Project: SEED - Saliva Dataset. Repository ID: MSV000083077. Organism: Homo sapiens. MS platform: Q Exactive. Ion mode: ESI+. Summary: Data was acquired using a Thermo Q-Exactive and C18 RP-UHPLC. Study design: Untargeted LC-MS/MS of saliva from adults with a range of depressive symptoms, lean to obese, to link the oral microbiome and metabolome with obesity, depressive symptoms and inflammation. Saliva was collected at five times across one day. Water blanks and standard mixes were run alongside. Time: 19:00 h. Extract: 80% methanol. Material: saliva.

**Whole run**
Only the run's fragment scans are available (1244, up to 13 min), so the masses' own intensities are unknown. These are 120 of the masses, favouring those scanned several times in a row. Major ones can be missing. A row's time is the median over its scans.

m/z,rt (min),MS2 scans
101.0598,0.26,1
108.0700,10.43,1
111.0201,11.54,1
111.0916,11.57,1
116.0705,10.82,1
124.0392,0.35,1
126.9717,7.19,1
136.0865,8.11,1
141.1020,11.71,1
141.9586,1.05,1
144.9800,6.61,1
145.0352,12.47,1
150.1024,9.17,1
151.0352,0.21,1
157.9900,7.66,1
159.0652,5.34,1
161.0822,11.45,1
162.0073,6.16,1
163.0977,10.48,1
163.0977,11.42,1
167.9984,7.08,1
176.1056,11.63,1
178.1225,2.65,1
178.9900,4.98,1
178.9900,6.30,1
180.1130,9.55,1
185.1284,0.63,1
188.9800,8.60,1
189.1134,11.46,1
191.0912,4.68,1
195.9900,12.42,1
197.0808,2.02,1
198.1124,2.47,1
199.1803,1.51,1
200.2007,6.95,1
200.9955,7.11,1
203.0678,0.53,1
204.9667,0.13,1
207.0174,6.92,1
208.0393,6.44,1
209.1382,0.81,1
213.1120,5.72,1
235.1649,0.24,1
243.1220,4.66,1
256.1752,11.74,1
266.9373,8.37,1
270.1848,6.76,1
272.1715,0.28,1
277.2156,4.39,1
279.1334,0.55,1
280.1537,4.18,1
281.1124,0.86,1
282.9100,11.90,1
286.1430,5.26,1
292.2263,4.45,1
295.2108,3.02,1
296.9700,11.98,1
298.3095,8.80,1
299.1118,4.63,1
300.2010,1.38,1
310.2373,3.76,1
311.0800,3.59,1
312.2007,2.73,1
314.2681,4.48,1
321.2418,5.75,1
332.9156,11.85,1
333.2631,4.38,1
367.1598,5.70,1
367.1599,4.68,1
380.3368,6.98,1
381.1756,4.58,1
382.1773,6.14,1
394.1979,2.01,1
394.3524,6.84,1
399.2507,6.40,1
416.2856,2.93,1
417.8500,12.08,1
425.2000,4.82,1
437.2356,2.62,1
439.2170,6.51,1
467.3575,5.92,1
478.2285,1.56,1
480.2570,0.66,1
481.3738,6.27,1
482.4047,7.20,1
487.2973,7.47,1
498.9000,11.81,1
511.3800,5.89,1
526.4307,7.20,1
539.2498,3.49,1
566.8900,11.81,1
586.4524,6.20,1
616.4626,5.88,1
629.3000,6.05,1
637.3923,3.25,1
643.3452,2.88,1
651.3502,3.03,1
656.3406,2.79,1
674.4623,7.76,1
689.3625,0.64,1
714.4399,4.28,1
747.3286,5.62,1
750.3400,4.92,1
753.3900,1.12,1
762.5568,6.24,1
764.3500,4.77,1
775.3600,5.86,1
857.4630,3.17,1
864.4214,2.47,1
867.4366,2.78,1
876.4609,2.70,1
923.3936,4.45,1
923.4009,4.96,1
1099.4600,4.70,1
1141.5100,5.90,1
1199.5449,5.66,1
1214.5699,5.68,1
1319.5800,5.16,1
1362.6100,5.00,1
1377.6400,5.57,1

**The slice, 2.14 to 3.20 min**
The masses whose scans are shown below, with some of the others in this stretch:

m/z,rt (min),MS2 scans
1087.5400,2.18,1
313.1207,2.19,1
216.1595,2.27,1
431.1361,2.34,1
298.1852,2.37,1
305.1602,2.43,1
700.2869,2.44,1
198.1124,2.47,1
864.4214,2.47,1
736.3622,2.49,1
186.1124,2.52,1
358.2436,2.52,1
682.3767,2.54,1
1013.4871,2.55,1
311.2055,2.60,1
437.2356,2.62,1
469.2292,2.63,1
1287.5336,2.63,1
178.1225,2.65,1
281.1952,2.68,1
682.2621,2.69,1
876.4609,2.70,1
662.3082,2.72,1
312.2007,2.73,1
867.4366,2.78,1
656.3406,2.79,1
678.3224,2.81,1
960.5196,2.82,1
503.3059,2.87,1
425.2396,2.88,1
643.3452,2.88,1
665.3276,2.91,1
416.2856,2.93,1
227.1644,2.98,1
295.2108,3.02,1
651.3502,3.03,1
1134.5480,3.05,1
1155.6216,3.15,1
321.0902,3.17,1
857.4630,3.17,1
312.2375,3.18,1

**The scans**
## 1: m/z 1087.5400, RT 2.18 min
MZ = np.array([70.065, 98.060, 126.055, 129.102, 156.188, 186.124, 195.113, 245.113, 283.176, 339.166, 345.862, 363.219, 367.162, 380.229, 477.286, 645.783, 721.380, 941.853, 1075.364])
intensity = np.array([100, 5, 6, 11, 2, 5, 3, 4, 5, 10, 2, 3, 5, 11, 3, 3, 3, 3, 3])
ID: Small ions: 129.102 C6H13N2O+, 126.055 C6H8NO2+, 98.060 C5H8NO+, 70.065 C4H8N+.

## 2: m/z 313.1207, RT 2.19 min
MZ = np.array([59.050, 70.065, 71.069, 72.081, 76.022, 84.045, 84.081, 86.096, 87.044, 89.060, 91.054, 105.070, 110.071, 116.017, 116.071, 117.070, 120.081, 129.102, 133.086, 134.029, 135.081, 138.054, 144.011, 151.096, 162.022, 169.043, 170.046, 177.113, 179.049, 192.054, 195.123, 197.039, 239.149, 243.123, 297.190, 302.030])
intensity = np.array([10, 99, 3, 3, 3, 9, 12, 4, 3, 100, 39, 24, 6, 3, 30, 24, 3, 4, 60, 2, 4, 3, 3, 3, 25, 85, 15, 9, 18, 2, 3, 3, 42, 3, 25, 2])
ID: Best ion formula, uncertain: C14H21N2O4S+. This scan alone may not settle the call.
Fragment ions:
- 59.050 = C3H7O+
- 70.065 = C4H8N+
- 84.045 = C4H6NO+
- 84.081 = C5H10N+
- 86.096 = C5H12N+
- 91.054 = C7H7+
- 105.070 = C8H9+
- 116.071 = C5H10NO2+
- 117.070 = C9H9+
- 135.081 = C9H11O+
- 162.022 = C5H8NO3S+
- 169.043 = C7H9N2OS+

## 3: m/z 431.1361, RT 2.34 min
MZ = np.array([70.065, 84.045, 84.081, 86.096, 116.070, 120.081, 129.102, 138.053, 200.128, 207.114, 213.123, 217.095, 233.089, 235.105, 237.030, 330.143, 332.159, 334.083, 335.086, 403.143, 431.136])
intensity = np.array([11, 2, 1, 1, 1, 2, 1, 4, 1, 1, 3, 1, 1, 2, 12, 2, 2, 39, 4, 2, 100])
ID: Small ions: 84.045 C4H6NO+, 70.065 C4H8N+.

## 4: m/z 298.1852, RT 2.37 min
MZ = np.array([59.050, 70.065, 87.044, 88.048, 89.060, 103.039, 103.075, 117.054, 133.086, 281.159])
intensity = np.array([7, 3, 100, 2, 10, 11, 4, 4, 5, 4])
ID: Ion C12H28NO7+, likely [M+NH4]+ of C12H24O7; structure open.
Fragment ions:
- 59.050 = C3H7O+
- 87.044 = C4H7O2+
- 89.060 = C4H9O2+
- 103.039 = C4H7O3+
- 103.075 = C5H11O2+
- 117.054 = C5H9O3+
- 133.086 = C6H13O3+
Possible structures for C12H24O7 [M+NH4]+ (probability):
- COCCOCCOCCOCCOCC(=O)OC, p=12%
- COCCOCCOCCOCC(=O)OCCOC (in silico), p=9%
- none of these, p=79%

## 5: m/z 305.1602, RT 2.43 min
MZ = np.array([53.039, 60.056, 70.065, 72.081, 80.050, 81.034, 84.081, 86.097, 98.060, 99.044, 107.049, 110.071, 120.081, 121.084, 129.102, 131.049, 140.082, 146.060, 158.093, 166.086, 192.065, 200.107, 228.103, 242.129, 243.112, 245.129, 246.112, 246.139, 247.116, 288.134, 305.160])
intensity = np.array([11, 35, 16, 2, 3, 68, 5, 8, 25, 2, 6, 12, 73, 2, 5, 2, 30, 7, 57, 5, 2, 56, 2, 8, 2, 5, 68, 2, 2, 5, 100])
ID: Best formula C15H20N4O3 as [M+H]+; not identified further.
Fragment ions:
- 53.039 = C4H5+
- 70.065 = C4H8N+
- 81.034 = C5H5O+
- 84.081 = C5H10N+
- 86.097 = C5H12N+
- 98.060 = C5H8NO+
- 107.049 = C7H7O+
- 110.071 = C5H8N3+
- 120.081 = C8H10N+
- 129.102 = C6H13N2O+
- 140.082 = C6H10N3O+
- 146.060 = C9H8NO+
- 158.093 = C6H12N3O2+
- 166.086 = C9H12NO2+
- 200.107 = C13H14NO+
- 242.129 = C14H16N3O+ loss of CH5NO2
- 245.129 = C14H17N2O2+ loss of CH4N2O
- 246.112 = C14H16NO3+ loss of CH5N3
- 288.134 = C15H18N3O3+ loss of NH3
- 305.160 = precursor

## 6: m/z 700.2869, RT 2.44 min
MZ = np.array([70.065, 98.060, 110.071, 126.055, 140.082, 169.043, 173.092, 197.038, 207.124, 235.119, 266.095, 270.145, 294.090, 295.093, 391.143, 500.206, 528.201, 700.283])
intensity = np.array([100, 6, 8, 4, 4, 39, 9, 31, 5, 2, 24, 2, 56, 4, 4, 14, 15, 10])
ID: Small ions: 110.071 C5H8N3+, 98.060 C5H8NO+, 70.065 C4H8N+.

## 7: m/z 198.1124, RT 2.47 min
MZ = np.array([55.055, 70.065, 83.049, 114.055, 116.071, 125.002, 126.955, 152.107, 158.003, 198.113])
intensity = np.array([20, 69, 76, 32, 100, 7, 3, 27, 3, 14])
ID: Level 3: related to the [M+H]+ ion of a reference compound, CCC=CC(=O)NC(CC(C)C)C(=O)O, with -CH4 (-16.0313 Da). Likely C10H15NO3, observed as [M+H]+. The scaffold is a hypothesis.
Fragment ions:
- 55.055 = C4H7+
- 70.065 = C4H8N+
- 83.049 = C5H7O+
- 114.055 = C5H8NO2+ loss of C5H8O
- 116.071 = C5H10NO2+ loss of C5H6O
- 152.107 = C9H14NO+ loss of CH2O2
- 198.113 = precursor

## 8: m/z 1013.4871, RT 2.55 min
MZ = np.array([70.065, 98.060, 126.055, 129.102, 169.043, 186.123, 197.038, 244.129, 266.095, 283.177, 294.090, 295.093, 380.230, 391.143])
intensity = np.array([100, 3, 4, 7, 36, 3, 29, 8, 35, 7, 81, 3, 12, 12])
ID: Small ions: 129.102 C6H13N2O+, 70.065 C4H8N+.

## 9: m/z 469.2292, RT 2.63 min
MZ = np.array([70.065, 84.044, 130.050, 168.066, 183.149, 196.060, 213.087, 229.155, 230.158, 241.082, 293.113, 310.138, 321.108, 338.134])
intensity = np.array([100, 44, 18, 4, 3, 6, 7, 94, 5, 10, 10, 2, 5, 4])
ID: Ion C21H33N4O8+, likely [M+H]+ of C21H32N4O8; structure open.
Fragment ions:
- 70.065 = C4H8N+
- 84.044 = C4H6NO+
- 130.050 = C5H8NO3+
- 168.066 = C8H10NO3+
- 196.060 = C9H10NO4+
- 213.087 = C9H13N2O4+
- 229.155 = C11H21N2O3+
- 241.082 = C10H13N2O5+
- 293.113 = C14H17N2O5+
- 321.108 = C15H17N2O6+
- 338.134 = C15H20N3O6+

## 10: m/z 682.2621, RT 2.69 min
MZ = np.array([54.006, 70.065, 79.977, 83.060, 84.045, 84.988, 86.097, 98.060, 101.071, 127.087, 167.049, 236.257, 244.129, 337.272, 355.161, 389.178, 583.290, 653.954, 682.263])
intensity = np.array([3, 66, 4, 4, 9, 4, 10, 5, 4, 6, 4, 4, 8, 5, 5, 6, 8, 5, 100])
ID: Small ions: 127.087 C6H11N2O+, 101.071 C4H9N2O+, 98.060 C5H8NO+, 86.097 C5H12N+, 84.045 C4H6NO+, 83.060 C4H7N2+, 70.065 C4H8N+.

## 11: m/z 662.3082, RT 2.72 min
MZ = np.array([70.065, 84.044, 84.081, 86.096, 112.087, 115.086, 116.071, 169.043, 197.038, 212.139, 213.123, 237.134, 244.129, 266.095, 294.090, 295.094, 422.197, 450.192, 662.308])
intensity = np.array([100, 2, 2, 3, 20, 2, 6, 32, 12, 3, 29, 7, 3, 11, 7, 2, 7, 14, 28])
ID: Small ions: 116.071 C5H10NO2+, 112.087 C5H10N3+, 70.065 C4H8N+.

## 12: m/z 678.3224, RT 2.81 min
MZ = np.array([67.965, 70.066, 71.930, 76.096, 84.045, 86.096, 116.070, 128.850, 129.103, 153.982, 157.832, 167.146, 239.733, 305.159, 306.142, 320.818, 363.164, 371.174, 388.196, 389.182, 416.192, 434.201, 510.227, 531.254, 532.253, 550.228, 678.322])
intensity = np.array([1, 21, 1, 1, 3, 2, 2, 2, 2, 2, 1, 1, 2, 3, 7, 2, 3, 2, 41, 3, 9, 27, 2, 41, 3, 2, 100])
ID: Ion C32H45N7NaO8+, likely [M+Na]+ of C32H45N7O8; structure open.
Fragment ions:
- 70.066 = C4H8N+
- 84.045 = C4H6NO+
- 116.070 = C5H10NO2+
- 129.103 = C6H13N2O+
- 678.322 = precursor

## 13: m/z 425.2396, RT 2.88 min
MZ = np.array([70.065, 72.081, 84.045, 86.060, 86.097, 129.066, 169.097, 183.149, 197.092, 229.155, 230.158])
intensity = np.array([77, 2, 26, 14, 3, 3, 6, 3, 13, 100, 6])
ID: Ion C20H33N4O6+, likely [M+H]+ of C20H32N4O6; structure open.
Fragment ions:
- 70.065 = C4H8N+
- 84.045 = C4H6NO+
- 86.060 = C4H8NO+
- 169.097 = C8H13N2O2+
- 197.092 = C9H13N2O3+
- 229.155 = C11H21N2O3+

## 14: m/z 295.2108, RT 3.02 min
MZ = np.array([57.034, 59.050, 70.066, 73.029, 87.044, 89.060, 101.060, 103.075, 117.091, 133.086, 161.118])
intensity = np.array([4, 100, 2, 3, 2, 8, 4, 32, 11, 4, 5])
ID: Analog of PPG (5) (CC(O)COC(C)COC(C)COC(C)COC(C)CO); mass difference -14.0157, -CH2. Ion C14H31O6+, neutral C14H30O6. Most simply one CH2 fewer (demethylated form or lower homolog), position undetermined. The formula is firmer than the structure.
Fragment ions:
- 57.034 = C3H5O+
- 59.050 = C3H7O+
- 101.060 = C5H9O2+
- 103.075 = C5H11O2+
- 117.091 = C6H13O2+
- 161.118 = C8H17O3+

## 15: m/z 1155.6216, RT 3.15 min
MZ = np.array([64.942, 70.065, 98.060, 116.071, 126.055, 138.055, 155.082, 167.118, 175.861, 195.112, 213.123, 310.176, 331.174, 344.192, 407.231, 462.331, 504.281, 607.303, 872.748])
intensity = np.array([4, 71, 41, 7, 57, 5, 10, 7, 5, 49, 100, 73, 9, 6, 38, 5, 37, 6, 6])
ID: Small ions: 167.118 C9H15N2O+, 155.082 C7H11N2O2+, 126.055 C6H8NO2+, 116.071 C5H10NO2+, 98.060 C5H8NO+, 70.065 C4H8N+.

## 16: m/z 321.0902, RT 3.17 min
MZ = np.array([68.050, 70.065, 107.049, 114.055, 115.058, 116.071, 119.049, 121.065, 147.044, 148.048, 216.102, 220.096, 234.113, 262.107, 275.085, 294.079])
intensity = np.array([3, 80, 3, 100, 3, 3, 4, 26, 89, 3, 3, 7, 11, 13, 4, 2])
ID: Formula C15H16N2O4S ([M+H]+), rings plus double bonds: 9. No structure assigned.
Fragment ions:
- 70.065 = C4H8N+
- 114.055 = C5H8NO2+
- 121.065 = C8H9O+
- 147.044 = C9H7O2+
- 220.096 = C12H14NO3+
- 234.113 = C13H16NO3+ loss of C2HNOS
- 262.107 = C14H16NO4+ loss of CHNS
- 275.085 = C14H15N2O2S+ loss of CH2O2

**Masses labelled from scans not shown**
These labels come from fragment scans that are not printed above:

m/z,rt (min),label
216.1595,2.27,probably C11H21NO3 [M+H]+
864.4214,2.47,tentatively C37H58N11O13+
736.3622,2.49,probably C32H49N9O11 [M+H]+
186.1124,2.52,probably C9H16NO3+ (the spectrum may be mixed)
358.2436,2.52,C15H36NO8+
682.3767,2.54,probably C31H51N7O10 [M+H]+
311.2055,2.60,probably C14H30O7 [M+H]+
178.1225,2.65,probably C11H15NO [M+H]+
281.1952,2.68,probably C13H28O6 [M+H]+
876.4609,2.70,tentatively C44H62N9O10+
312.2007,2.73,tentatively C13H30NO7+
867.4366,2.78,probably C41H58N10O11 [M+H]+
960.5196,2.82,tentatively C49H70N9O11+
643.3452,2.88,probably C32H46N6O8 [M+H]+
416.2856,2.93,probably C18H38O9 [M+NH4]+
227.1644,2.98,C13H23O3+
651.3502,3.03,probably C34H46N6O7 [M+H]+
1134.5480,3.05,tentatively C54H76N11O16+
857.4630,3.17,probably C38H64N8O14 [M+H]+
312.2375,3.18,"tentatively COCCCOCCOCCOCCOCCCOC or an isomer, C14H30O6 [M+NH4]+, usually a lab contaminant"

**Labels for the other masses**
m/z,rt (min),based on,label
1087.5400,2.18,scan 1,no label
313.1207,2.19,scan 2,tentatively C14H21N2O4S+
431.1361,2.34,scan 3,no label
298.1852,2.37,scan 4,probably C12H24O7 [M+NH4]+
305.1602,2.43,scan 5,probably C15H20N4O3 [M+H]+
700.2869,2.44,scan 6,no label
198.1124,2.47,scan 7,probably C10H15NO3 [M+H]+
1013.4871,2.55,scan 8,no label
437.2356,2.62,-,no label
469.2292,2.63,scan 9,probably C21H32N4O8 [M+H]+
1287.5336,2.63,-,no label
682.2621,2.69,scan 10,no label
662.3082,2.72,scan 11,no label
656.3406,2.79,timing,probably [M+H]+ of the molecule that gives 678.3224 (C32H45N7O8)
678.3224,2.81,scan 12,probably C32H45N7O8 [M+Na]+
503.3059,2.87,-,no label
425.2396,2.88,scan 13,probably C20H32N4O6 [M+H]+
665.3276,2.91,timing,probably [M+Na]+ of the molecule that gives 643.3452 (C32H46N6O8)
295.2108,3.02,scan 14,C14H31O6+
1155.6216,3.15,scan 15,no label
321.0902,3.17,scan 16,probably C15H16N2O4S [M+H]+

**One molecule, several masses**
- At 2.81 min, 2 masses probably come from one molecule, C32H45N7O8: 678.3224 [M+Na]+ and 656.3406 [M+H]+.
- At 2.88 min, 2 masses probably come from one molecule, C32H46N6O8: 643.3452 [M+H]+ and 665.3276 [M+Na]+.